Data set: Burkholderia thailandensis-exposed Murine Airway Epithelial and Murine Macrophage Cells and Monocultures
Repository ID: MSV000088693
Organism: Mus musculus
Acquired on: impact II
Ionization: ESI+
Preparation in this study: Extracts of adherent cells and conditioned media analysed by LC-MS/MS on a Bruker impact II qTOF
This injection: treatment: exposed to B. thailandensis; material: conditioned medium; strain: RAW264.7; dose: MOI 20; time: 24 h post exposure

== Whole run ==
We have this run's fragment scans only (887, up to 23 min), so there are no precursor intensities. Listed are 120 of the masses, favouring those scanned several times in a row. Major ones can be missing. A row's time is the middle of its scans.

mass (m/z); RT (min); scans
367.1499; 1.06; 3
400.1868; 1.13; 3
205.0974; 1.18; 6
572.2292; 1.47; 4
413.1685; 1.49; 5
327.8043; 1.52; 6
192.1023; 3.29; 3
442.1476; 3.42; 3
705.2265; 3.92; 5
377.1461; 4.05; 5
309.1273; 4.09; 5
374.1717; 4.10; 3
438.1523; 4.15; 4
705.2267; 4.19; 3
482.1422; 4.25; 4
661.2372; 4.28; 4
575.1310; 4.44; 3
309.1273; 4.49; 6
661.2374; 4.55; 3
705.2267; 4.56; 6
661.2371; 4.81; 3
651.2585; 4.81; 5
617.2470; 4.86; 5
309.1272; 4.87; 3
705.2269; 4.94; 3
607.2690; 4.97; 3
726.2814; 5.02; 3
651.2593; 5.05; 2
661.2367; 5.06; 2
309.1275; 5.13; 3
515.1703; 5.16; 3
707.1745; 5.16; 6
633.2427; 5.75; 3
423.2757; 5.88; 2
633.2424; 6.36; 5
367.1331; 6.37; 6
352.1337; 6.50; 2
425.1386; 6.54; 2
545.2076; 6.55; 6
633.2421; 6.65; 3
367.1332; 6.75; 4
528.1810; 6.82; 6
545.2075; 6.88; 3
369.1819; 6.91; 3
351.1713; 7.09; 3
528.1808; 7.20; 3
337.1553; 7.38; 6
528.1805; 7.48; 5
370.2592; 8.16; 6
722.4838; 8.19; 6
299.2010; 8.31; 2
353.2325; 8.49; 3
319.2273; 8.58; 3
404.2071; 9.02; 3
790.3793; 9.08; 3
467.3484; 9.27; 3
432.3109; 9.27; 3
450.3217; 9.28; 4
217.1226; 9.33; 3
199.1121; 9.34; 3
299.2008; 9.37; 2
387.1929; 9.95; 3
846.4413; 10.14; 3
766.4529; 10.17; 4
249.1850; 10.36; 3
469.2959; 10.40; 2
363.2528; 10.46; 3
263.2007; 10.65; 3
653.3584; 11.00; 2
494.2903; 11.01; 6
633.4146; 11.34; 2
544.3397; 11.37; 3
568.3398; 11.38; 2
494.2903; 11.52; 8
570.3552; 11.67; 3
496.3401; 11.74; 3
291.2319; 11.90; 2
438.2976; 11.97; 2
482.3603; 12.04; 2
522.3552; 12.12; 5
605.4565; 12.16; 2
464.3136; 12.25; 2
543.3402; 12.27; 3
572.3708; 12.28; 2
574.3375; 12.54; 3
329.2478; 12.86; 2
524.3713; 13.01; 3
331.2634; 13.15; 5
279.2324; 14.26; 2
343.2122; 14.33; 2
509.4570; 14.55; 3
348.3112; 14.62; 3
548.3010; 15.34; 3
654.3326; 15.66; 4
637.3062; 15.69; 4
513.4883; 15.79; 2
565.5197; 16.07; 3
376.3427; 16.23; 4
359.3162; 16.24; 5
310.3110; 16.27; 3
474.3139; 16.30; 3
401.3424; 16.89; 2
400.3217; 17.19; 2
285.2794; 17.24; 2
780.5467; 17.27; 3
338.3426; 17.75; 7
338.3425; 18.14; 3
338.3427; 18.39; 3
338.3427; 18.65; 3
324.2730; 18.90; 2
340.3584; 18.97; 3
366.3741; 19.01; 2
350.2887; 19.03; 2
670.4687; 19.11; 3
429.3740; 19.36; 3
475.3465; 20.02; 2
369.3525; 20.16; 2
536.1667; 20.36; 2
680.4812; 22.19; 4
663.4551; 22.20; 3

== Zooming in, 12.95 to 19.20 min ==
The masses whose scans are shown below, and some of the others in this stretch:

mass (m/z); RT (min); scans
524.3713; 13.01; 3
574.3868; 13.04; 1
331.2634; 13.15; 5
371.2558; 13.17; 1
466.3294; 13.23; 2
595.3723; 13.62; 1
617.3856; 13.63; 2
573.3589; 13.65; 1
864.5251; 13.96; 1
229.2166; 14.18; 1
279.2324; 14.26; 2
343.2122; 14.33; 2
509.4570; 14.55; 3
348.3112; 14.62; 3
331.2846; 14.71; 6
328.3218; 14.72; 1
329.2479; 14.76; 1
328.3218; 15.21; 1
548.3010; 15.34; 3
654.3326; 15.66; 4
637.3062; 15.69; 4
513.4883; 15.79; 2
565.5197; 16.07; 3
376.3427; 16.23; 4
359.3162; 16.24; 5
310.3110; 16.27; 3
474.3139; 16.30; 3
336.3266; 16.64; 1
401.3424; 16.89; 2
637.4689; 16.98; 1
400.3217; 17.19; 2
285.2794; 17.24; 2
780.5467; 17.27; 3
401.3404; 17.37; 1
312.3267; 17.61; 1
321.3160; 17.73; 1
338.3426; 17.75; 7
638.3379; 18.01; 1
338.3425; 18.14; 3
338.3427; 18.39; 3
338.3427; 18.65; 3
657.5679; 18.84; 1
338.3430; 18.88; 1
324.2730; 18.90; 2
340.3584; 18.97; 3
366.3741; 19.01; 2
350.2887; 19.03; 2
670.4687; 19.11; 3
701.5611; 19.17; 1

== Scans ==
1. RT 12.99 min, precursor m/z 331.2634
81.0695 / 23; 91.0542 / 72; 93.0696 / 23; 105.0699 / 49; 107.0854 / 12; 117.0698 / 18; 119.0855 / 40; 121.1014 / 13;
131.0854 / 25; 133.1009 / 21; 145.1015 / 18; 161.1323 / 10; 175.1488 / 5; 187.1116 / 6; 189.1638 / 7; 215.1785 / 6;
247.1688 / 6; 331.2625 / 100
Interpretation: Ion formula C22H35O2+; adduct and structure open. (p = 1.00).
Peak formulas, by exact mass: 331.2625 precursor; 247.1688 C16H23O2+ loss of C6H12; 189.1638 C14H21+; 187.1116 C13H15O+; 175.1488 C13H19+; 161.1323 C12H17+; 145.1015 C11H13+; 133.1009 C10H13+; 131.0854 C10H11+; 121.1014 C9H13+; 119.0855 C9H11+; 117.0698 C9H9+; 107.0854 C8H11+; 105.0699 C8H9+; 93.0696 C7H9+; 91.0542 C7H7+; 81.0695 C6H9+

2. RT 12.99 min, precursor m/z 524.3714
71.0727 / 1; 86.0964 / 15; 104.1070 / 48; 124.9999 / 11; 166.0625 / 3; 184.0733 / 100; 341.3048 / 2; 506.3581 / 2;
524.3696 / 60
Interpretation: Fragments are those of a lysophosphatidylcholine. Mass fits LPC 18:0, C26H54NO7P, as [M+H]+.
Peak formulas, by exact mass: 524.3696 precursor; 184.0733 C5H15NO4P+; 124.9999 C2H6O4P+; 104.1070 C5H14NO+; 86.0964 C5H12N+

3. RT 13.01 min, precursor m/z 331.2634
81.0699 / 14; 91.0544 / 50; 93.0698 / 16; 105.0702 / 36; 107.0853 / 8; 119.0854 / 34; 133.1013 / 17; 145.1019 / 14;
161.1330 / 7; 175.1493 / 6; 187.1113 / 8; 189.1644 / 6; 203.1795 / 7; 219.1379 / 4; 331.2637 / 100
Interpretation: Ion formula C22H35O2+; adduct and structure open. (p = 1.00).
Peak formulas, by exact mass: 331.2637 precursor; 219.1379 C14H19O2+; 203.1795 C15H23+; 189.1644 C14H21+; 187.1113 C13H15O+; 175.1493 C13H19+; 161.1330 C12H17+; 145.1019 C11H13+; 133.1013 C10H13+; 119.0854 C9H11+; 107.0853 C8H11+; 105.0702 C8H9+; 93.0698 C7H9+; 91.0544 C7H7+; 81.0699 C6H9+

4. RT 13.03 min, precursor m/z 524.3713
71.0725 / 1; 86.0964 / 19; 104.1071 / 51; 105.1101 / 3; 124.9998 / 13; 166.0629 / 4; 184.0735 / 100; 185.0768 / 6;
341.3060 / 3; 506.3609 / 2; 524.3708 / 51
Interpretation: Fragments are those of a lysophosphatidylcholine. Mass fits LPC 18:0, C26H54NO7P, as [M+H]+.
Peak formulas, by exact mass: 524.3708 precursor; 184.0735 C5H15NO4P+; 166.0629 C5H13NO3P+; 124.9998 C2H6O4P+; 104.1071 C5H14NO+; 86.0964 C5H12N+

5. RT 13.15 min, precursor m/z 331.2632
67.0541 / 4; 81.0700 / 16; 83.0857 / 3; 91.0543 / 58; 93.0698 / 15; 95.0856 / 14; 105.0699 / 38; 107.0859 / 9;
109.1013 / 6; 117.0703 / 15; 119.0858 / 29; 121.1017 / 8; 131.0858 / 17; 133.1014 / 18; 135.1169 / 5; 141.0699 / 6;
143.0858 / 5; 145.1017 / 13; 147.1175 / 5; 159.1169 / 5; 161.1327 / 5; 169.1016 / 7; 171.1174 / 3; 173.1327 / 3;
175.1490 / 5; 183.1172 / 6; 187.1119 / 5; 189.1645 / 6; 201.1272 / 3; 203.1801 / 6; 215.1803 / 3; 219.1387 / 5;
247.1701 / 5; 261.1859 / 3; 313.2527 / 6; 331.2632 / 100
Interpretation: C22H35O2+; most likely C22H34O2 as [M+H]+. No structure assigned. (p = 0.80). Likely class: Fatty Acyls.
Peak formulas, by exact mass: 331.2632 precursor; 313.2527 C22H33O+ loss of H2O; 261.1859 C17H25O2+ loss of C5H10; 247.1701 C16H23O2+ loss of C6H12; 219.1387 C14H19O2+; 215.1803 C16H23+; 203.1801 C15H23+; 201.1272 C14H17O+; 189.1645 C14H21+; 187.1119 C13H15O+; 175.1490 C13H19+; 173.1327 C13H17+; 171.1174 C13H15+; 169.1016 C13H13+; 161.1327 C12H17+; 159.1169 C12H15+; 147.1175 C11H15+; 145.1017 C11H13+; 143.0858 C11H11+; 141.0699 C11H9+; 135.1169 C10H15+; 133.1014 C10H13+; 131.0858 C10H11+; 121.1017 C9H13+; 119.0858 C9H11+; 117.0703 C9H9+; 109.1013 C8H13+; 107.0859 C8H11+; 105.0699 C8H9+; 95.0856 C7H11+; 93.0698 C7H9+; 91.0543 C7H7+; 83.0857 C6H11+; 81.0700 C6H9+; 67.0541 C5H7+

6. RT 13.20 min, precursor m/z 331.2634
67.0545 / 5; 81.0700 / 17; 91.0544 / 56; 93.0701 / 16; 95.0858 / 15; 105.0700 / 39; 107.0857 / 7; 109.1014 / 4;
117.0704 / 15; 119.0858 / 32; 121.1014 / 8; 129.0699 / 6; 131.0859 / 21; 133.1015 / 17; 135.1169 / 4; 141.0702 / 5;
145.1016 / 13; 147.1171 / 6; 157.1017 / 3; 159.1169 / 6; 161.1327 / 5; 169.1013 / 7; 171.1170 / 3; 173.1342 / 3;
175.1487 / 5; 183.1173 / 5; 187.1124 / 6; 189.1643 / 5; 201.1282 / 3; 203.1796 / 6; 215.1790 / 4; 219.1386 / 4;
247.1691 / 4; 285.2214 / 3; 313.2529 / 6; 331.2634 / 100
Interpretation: C22H35O2+; most likely C22H34O2 as [M+H]+. No structure assigned. (p = 0.80). Likely class: Fatty Acyls.
Peak formulas, by exact mass: 331.2634 precursor; 313.2529 C22H33O+ loss of H2O; 285.2214 C20H29O+ loss of C2H6O; 247.1691 C16H23O2+ loss of C6H12; 219.1386 C14H19O2+; 215.1790 C16H23+; 203.1796 C15H23+; 201.1282 C14H17O+; 189.1643 C14H21+; 187.1124 C13H15O+; 175.1487 C13H19+; 171.1170 C13H15+; 169.1013 C13H13+; 161.1327 C12H17+; 159.1169 C12H15+; 157.1017 C12H13+; 147.1171 C11H15+; 145.1016 C11H13+; 141.0702 C11H9+; 135.1169 C10H15+; 133.1015 C10H13+; 131.0859 C10H11+; 129.0699 C10H9+; 121.1014 C9H13+; 119.0858 C9H11+; 117.0704 C9H9+; 109.1014 C8H13+; 107.0857 C8H11+; 105.0700 C8H9+; 95.0858 C7H11+; 93.0701 C7H9+; 91.0544 C7H7+; 81.0700 C6H9+; 67.0545 C5H7+

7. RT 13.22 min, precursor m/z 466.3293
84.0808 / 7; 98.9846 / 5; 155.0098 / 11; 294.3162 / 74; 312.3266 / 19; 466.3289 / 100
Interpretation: C23H48NO6P, seen as [M+H]+: LPE O-18:1. (ether lysophosphatidylethanolamine).
Peak formulas, by exact mass: 466.3289 precursor; 312.3266 C20H42NO+; 294.3162 C20H40N+; 155.0098 C3H8O5P+; 98.9846 H4O4P+; 84.0808 C5H10N+

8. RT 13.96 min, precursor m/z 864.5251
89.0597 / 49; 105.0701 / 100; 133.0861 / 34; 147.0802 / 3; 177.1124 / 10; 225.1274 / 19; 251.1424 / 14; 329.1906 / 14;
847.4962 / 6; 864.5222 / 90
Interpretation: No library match. Formula: undetermined. Low-mass fragments fit 133.0861 C6H13O3+, 105.0701 C8H9+, 89.0597 C4H9O2+. Often a marker: 133.0861 (polyethylene glycol unit), 89.0597 (polyethylene glycol unit); isomers are possible.

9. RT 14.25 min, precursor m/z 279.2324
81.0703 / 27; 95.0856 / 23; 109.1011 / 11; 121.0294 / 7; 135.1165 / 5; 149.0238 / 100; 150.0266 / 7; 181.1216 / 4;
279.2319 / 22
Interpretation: Ion formula C18H31O2+; adduct and structure open. Much of the strong signal is not assigned to this ion.

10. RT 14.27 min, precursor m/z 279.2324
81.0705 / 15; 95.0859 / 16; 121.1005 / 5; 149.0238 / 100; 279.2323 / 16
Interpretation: Best ion formula, uncertain: C18H31O2+. Much of the strong signal is not assigned to this ion.

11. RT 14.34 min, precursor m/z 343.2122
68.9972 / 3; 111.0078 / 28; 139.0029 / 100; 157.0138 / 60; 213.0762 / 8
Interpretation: [M+H]+ of C18H30O6; a weak lead is tributyl (Z)-prop-1-ene-1,2,3-tricarboxylate, CCCCOC(=O)C=C(CC(=O)OCCCC)C(=O)OCCCC or something close to it. (p = 0.52). Likely class: Carboxylic acids and derivatives.
Peak formulas, by exact mass: 213.0762 C10H13O5+; 157.0138 C6H5O5+; 111.0078 C5H3O3+

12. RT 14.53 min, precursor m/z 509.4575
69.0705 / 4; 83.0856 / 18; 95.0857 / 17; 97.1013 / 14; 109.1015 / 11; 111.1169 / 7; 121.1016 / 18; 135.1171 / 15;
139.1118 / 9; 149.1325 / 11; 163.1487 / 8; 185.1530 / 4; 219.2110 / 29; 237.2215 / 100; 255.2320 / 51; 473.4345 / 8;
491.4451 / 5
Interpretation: Ion formula C32H61O4+; adduct and structure open. (p = 0.99).
Peak formulas, by exact mass: 491.4451 C32H59O3+ loss of H2O; 473.4345 C32H57O2+ loss of 2 H2O; 255.2320 C16H31O2+; 237.2215 C16H29O+; 219.2110 C16H27+; 185.1530 C11H21O2+; 163.1487 C12H19+; 149.1325 C11H17+; 139.1118 C9H15O+; 135.1171 C10H15+; 121.1016 C9H13+; 111.1169 C8H15+; 109.1015 C8H13+; 97.1013 C7H13+; 95.0857 C7H11+; 83.0856 C6H11+

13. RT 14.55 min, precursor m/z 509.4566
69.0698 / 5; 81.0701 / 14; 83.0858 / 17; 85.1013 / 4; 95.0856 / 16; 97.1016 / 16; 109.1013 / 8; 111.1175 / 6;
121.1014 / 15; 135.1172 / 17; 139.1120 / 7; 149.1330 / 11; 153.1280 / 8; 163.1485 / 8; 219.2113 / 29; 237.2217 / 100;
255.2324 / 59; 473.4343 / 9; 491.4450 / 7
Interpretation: Ion formula C32H61O4+; adduct and structure open. (p = 0.99).
Peak formulas, by exact mass: 491.4450 C32H59O3+ loss of H2O; 473.4343 C32H57O2+ loss of 2 H2O; 255.2324 C16H31O2+; 237.2217 C16H29O+; 219.2113 C16H27+; 163.1485 C12H19+; 153.1280 C10H17O+; 149.1330 C11H17+; 139.1120 C9H15O+; 135.1172 C10H15+; 121.1014 C9H13+; 111.1175 C8H15+; 109.1013 C8H13+; 97.1016 C7H13+; 95.0856 C7H11+; 85.1013 C6H13+; 83.0858 C6H11+; 81.0701 C6H9+; 69.0698 C5H9+

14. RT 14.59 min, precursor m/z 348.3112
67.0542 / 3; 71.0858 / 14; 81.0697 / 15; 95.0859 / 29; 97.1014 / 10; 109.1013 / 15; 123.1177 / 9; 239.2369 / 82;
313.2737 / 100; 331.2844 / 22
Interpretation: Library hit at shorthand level: MG 16:0 | C19H38O4 | [M+NH4]+. Branching and the place of the chain on the backbone are not determined. Compound class: monoacylglycerol.
Peak formulas, by exact mass: 331.2844 C19H39O4+ loss of NH3; 313.2737 C19H37O3+ loss of H2O + NH3; 239.2369 C16H31O+; 123.1177 C9H15+; 109.1013 C8H13+; 97.1014 C7H13+; 95.0859 C7H11+; 81.0697 C6H9+; 71.0858 C5H11+

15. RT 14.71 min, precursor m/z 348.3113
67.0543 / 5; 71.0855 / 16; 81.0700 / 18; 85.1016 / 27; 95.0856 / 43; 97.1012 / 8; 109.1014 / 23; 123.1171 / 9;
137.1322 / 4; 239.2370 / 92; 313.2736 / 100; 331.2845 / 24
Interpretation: C19H38O4, seen as [M+NH4]+: MG 16:0. Compound class: monoacylglycerol.
Peak formulas, by exact mass: 331.2845 C19H39O4+ loss of NH3; 313.2736 C19H37O3+ loss of H2O + NH3; 239.2370 C16H31O+; 137.1322 C10H17+; 123.1171 C9H15+; 109.1014 C8H13+; 97.1012 C7H13+; 95.0856 C7H11+; 85.1016 C6H13+; 81.0700 C6H9+; 71.0855 C5H11+

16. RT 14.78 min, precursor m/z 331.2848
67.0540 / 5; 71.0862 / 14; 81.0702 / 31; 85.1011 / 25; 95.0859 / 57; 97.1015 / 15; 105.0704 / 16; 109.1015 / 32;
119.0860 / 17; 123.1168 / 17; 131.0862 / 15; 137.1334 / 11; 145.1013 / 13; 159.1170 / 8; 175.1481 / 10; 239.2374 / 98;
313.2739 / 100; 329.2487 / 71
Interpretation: Tentatively the lipid MG 16:0 (C19H38O4, [M+H]+). (p = 0.64).
Peak formulas, by exact mass: 313.2739 C19H37O3+ loss of H2O; 239.2374 C16H31O+ loss of C3H8O3; 175.1481 C13H19+; 159.1170 C12H15+; 145.1013 C11H13+; 137.1334 C10H17+; 131.0862 C10H11+; 123.1168 C9H15+; 119.0860 C9H11+; 109.1015 C8H13+; 105.0704 C8H9+; 97.1015 C7H13+; 95.0859 C7H11+; 85.1011 C6H13+; 81.0702 C6H9+; 71.0862 C5H11+; 67.0540 C5H7+

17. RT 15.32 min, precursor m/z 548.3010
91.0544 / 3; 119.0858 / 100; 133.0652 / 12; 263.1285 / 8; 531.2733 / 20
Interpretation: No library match. Ranked ion formulas (unconfirmed): C33H42NO6+, score 0.81; C26H47NO9P+, score 0.13. If C33H42NO6+: assigned product ions: 531.2733 C33H39O6+, 263.1285 C15H19O4+, 133.0652 C9H9O+, 119.0858 C9H11+. Neutral losses: NH3 to 531.2733.

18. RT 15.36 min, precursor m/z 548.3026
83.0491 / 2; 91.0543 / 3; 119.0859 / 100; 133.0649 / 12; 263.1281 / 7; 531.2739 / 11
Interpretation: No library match. Ranked ion formulas (unconfirmed): C33H42NO6+, score 0.23. Low-mass fragments fit 119.0859 C9H11+.

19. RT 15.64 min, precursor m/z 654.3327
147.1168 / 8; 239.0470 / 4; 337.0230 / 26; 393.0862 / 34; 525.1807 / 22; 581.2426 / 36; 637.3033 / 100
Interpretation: [M+NH4]+ of C33H50O8P2; best candidate, uncertain: CC(C)(C)c1ccc(OP2(=O)OCC3(CO2)COP(=O)(Oc2ccc(C(C)(C)C)cc2C(C)(C)C)OC3)c(C(C)(C)C)c1. (p = 0.62).
Ranked candidates for C33H50O8P2 [M+NH4]+: 62% CC(C)(C)c1ccc(OP2(=O)OCC3(CO2)COP(=O)(Oc2ccc(C(C)(C)C)cc2C(C)(C)C)OC3)c(C(C)(C)C)c1; 38% other
Peak formulas, by exact mass: 637.3033 C33H51O8P2+ loss of NH3; 581.2426 C29H43O8P2+ loss of C4H11N; 525.1807 C25H35O8P2+; 393.0862 C15H23O8P2+; 337.0230 C11H15O8P2+; 147.1168 C11H15+

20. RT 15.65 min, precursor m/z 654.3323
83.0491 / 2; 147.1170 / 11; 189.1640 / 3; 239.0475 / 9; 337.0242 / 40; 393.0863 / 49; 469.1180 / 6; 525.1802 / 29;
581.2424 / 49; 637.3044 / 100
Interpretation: [M+NH4]+ of C33H50O8P2; best candidate, uncertain: CC(C)(C)c1ccc(OP2(=O)OCC3(CO2)COP(=O)(Oc2ccc(C(C)(C)C)cc2C(C)(C)C)OC3)c(C(C)(C)C)c1. (p = 0.66). Likely class: Organic phosphoric acids and derivatives.
Ranked candidates for C33H50O8P2 [M+NH4]+: 66% CC(C)(C)c1ccc(OP2(=O)OCC3(CO2)COP(=O)(Oc2ccc(C(C)(C)C)cc2C(C)(C)C)OC3)c(C(C)(C)C)c1; 34% other
Peak formulas, by exact mass: 637.3044 C33H51O8P2+ loss of NH3; 581.2424 C29H43O8P2+ loss of C4H11N; 525.1802 C25H35O8P2+; 469.1180 C21H27O8P2+; 393.0863 C15H23O8P2+; 337.0242 C11H15O8P2+; 239.0475 C11H12O4P+; 147.1170 C11H15+

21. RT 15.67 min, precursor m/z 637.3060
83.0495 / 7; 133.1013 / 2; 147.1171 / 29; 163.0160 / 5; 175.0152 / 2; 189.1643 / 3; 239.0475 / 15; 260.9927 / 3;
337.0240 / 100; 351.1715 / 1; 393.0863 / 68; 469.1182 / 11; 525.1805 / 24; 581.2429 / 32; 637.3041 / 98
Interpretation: Appears at about the same time as scan 19, and the two masses fit one molecule, C33H50O8P2, as [M+NH4]+ there and [M+H]+ here. [M+H]+ of C33H50O8P2; best candidate, uncertain: CC(C)(C)c1ccc(OP2(=O)OCC3(CO2)COP(=O)(Oc2ccc(C(C)(C)C)cc2C(C)(C)C)OC3)c(C(C)(C)C)c1. (p = 0.64).
Ranked candidates for C33H50O8P2 [M+H]+: 64% CC(C)(C)c1ccc(OP2(=O)OCC3(CO2)COP(=O)(Oc2ccc(C(C)(C)C)cc2C(C)(C)C)OC3)c(C(C)(C)C)c1; 36% other
Peak formulas, by exact mass: 637.3041 precursor; 581.2429 C29H43O8P2+ loss of C4H8; 525.1805 C25H35O8P2+; 469.1182 C21H27O8P2+; 393.0863 C15H23O8P2+; 337.0240 C11H15O8P2+; 239.0475 C11H12O4P+; 163.0160 C5H8O4P+; 147.1171 C11H15+; 83.0495 C5H7O+

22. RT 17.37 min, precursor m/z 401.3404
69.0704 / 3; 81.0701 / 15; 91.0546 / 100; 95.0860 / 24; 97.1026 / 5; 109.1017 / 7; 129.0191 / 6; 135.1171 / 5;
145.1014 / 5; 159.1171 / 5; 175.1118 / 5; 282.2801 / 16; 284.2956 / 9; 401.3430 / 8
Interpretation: Best ion formula, uncertain: C27H45O2+. (p = 0.56). Likely class: Steroids and steroid derivatives.
Ranked candidates for C27H44O2 [M+H]+: 32% alfacalcidol, C=C1C(=CC=C2CCCC3(C)C2CCC3C(C)CCCC(C)C)CC(O)CC1O; 10% 3beta-hydroxy-5-cholesten-26-al, CC(C=O)CCCC(C)C1CCC2C3CC=C4CC(O)CCC4(C)C3CCC12C; 7% CC(C)CCCC(C)C1CCC2C3CC=C4CC(O)CCC4(C=O)C3CCC12C; 51% other
Peak formulas, by exact mass: 401.3430 precursor; 175.1118 C12H15O+; 159.1171 C12H15+; 145.1014 C11H13+; 135.1171 C10H15+; 109.1017 C8H13+; 95.0860 C7H11+; 91.0546 C7H7+; 81.0701 C6H9+

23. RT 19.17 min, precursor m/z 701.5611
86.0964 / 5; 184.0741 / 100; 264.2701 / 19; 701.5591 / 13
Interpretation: Likely the lipid SM 34:2;O2 (C39H77N2O6P, [M+H]+). (p = 0.85).
Peak formulas, by exact mass: 701.5591 precursor; 264.2701 C18H34N+; 184.0741 C5H15NO4P+; 86.0964 C5H12N+

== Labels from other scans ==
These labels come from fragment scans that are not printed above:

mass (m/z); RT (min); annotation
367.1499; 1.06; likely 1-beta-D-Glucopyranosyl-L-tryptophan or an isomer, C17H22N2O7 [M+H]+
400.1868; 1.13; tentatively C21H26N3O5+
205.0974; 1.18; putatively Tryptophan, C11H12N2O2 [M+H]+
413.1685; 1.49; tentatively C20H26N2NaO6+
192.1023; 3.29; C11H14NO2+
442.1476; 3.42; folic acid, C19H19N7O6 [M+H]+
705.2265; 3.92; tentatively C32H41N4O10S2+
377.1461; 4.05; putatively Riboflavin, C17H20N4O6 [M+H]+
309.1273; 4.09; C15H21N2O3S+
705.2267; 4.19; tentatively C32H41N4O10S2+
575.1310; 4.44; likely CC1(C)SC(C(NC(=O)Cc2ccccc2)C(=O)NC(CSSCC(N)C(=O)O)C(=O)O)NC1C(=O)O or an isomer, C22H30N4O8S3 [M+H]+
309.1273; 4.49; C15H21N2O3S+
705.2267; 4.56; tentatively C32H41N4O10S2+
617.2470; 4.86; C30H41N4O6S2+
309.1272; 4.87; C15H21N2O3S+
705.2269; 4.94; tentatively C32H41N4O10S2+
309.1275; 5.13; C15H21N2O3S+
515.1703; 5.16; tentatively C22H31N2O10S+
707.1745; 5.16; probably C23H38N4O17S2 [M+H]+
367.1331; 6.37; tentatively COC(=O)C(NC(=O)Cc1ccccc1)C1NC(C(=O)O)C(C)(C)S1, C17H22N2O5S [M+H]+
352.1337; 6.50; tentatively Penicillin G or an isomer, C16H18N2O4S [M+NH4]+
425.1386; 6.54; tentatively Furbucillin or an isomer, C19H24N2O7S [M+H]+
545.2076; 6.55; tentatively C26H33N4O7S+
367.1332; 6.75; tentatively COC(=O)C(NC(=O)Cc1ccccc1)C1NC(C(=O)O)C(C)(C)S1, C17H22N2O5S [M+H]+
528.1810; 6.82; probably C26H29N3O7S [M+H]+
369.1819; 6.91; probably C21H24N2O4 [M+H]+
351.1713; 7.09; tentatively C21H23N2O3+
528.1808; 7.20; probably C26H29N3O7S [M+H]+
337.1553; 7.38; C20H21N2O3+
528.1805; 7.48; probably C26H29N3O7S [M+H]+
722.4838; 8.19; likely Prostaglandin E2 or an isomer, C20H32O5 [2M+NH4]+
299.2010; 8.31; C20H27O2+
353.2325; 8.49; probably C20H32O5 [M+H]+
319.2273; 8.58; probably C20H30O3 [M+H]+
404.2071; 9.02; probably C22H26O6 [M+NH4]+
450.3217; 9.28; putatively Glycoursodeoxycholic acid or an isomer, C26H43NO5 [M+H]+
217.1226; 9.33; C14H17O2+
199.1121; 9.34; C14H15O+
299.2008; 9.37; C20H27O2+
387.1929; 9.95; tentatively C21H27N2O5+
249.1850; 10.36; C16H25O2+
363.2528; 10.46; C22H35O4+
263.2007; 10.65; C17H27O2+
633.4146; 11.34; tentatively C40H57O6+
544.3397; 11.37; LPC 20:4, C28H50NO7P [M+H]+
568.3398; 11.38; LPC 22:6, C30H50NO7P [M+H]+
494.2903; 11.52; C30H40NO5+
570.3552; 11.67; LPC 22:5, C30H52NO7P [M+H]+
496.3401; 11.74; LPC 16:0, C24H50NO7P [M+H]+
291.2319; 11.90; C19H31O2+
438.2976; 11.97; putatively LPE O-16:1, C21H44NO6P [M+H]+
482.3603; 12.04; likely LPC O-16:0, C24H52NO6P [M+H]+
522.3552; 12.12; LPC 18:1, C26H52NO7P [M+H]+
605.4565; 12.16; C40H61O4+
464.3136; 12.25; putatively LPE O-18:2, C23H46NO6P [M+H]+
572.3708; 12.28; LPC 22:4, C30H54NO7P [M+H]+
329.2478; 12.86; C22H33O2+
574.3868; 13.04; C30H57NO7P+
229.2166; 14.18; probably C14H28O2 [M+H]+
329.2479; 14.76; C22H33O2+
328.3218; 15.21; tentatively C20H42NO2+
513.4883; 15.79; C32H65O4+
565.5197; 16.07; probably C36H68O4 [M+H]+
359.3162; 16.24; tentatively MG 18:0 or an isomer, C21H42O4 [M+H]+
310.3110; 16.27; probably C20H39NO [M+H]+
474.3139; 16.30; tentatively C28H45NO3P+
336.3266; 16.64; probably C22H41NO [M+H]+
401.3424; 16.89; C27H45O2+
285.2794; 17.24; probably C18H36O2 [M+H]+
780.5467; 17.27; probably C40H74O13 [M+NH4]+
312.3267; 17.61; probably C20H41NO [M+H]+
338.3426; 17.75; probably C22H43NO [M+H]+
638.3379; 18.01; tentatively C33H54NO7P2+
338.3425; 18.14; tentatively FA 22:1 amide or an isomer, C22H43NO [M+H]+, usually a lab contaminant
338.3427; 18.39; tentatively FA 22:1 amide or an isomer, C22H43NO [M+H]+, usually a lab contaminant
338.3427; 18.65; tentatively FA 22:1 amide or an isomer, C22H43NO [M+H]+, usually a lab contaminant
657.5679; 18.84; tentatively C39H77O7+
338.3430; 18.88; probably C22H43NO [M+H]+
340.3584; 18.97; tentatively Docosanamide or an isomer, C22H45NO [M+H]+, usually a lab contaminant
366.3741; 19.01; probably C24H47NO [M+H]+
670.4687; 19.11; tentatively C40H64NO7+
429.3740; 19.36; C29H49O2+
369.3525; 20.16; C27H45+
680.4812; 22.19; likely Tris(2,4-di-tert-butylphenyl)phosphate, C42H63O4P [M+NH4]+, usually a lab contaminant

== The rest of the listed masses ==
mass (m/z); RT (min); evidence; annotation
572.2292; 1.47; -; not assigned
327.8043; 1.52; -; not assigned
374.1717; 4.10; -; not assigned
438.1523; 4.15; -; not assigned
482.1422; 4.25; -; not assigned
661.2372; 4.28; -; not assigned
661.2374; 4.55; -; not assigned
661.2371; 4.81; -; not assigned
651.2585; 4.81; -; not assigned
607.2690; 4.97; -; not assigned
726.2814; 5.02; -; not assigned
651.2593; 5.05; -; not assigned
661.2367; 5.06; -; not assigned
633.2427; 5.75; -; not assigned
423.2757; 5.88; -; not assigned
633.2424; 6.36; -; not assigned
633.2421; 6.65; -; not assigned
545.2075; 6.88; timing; probably [M+NH4]+ of the molecule that gives 528.1810 (C26H29N3O7S)
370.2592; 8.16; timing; probably [M+NH4]+ of the molecule that gives 722.4838 (likely Prostaglandin E2 or an isomer)
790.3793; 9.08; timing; probably [2M+NH4]+ of the molecule that gives 404.2071 (C22H26O6)
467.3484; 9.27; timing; probably [M+NH4]+ of the molecule that gives 450.3217 (putatively Glycoursodeoxycholic acid or an isomer)
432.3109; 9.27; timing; probably [M+H-H2O]+ of the molecule that gives 450.3217 (putatively Glycoursodeoxycholic acid or an isomer)
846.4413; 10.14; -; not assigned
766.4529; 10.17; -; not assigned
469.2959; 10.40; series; likely an ethoxylated polymer, one of a series with steps of C2H4O
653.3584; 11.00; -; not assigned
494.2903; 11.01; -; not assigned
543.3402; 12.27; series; likely an ethoxylated polymer, one of a series with steps of C2H4O
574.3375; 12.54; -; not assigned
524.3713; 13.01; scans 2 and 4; LPC 18:0, C26H54NO7P [M+H]+
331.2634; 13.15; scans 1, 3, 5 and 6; probably C22H34O2 [M+H]+
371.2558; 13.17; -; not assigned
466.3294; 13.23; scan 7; putatively LPE O-18:1, C23H48NO6P [M+H]+
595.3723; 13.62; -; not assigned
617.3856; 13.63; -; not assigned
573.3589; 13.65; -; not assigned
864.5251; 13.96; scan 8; not assigned
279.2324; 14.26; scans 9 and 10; probably C18H31O2+ (the spectrum may be mixed)
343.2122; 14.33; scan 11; tentatively tributyl (Z)-prop-1-ene-1,2,3-tricarboxylate or an isomer, C18H30O6 [M+H]+, usually a lab contaminant
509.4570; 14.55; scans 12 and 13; C32H61O4+
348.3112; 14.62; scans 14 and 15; putatively MG 16:0, C19H38O4 [M+NH4]+
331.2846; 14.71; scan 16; tentatively MG 16:0, C19H38O4 [M+H]+
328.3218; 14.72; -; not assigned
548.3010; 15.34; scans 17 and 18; not assigned
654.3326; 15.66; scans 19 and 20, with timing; probably [M+NH4]+ of the molecule that gives 637.3062 (C33H50O8P2), usually a lab contaminant
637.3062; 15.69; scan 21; tentatively CC(C)(C)c1ccc(OP2(=O)OCC3(CO2)COP(=O)(Oc2ccc(C(C)(C)C)cc2C(C)(C)C)OC3)c(C(C)(C)C)c1, C33H50O8P2 [M+H]+, usually a lab contaminant
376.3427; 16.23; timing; probably [M+NH4]+ of the molecule that gives 359.3162 (tentatively MG 18:0 or an isomer)
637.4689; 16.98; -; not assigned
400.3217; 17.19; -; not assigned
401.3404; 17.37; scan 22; tentatively C27H45O2+
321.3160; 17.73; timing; probably [M+H-NH3]+ of the molecule that gives 338.3426 (C22H43NO)
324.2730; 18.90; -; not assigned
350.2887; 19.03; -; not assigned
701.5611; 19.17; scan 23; likely SM 34:2;O2, C39H77N2O6P [M+H]+
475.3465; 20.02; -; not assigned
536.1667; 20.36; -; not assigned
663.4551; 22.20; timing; probably [M+H]+ of the molecule that gives 680.4812 (likely Tris(2,4-di-tert-butylphenyl)phosphate), usually a lab contaminant

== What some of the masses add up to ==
- At 6.82 min, 2 masses probably come from one molecule, C26H29N3O7S: 528.1810 [M+H]+ and 545.2075 [M+NH4]+.
- At 8.19 min, 2 masses probably come from one molecule, likely Prostaglandin E2 or an isomer (C20H32O5): 722.4838 [2M+NH4]+ and 370.2592 [M+NH4]+.
- At 9.02 min, 2 masses probably come from one molecule, C22H26O6: 404.2071 [M+NH4]+ and 790.3793 [2M+NH4]+.
- At 9.28 min, 3 masses probably come from one molecule, putatively Glycoursodeoxycholic acid or an isomer (C26H43NO5): 450.3217 [M+H]+, 467.3484 [M+NH4]+ and 432.3109 [M+H-H2O]+.
- At 15.69 min, 2 masses probably come from one molecule, tentatively CC(C)(C)c1ccc(OP2(=O)OCC3(CO2)COP(=O)(Oc2ccc(C(C)(C)C)cc2C(C)(C)C)OC3)c(C(C)(C)C)c1 (C33H50O8P2), usually a lab contaminant: 637.3062 [M+H]+ and 654.3326 [M+NH4]+.
- At 16.24 min, 2 masses probably come from one molecule, tentatively MG 18:0 or an isomer (C21H42O4): 359.3162 [M+H]+ and 376.3427 [M+NH4]+.
- At 17.75 min, 2 masses probably come from one molecule, C22H43NO: 338.3426 [M+H]+ and 321.3160 [M+H-NH3]+.
- At 22.19 min, 2 masses probably come from one molecule, likely Tris(2,4-di-tert-butylphenyl)phosphate (C42H63O4P), usually a lab contaminant: 680.4812 [M+NH4]+ and 663.4551 [M+H]+.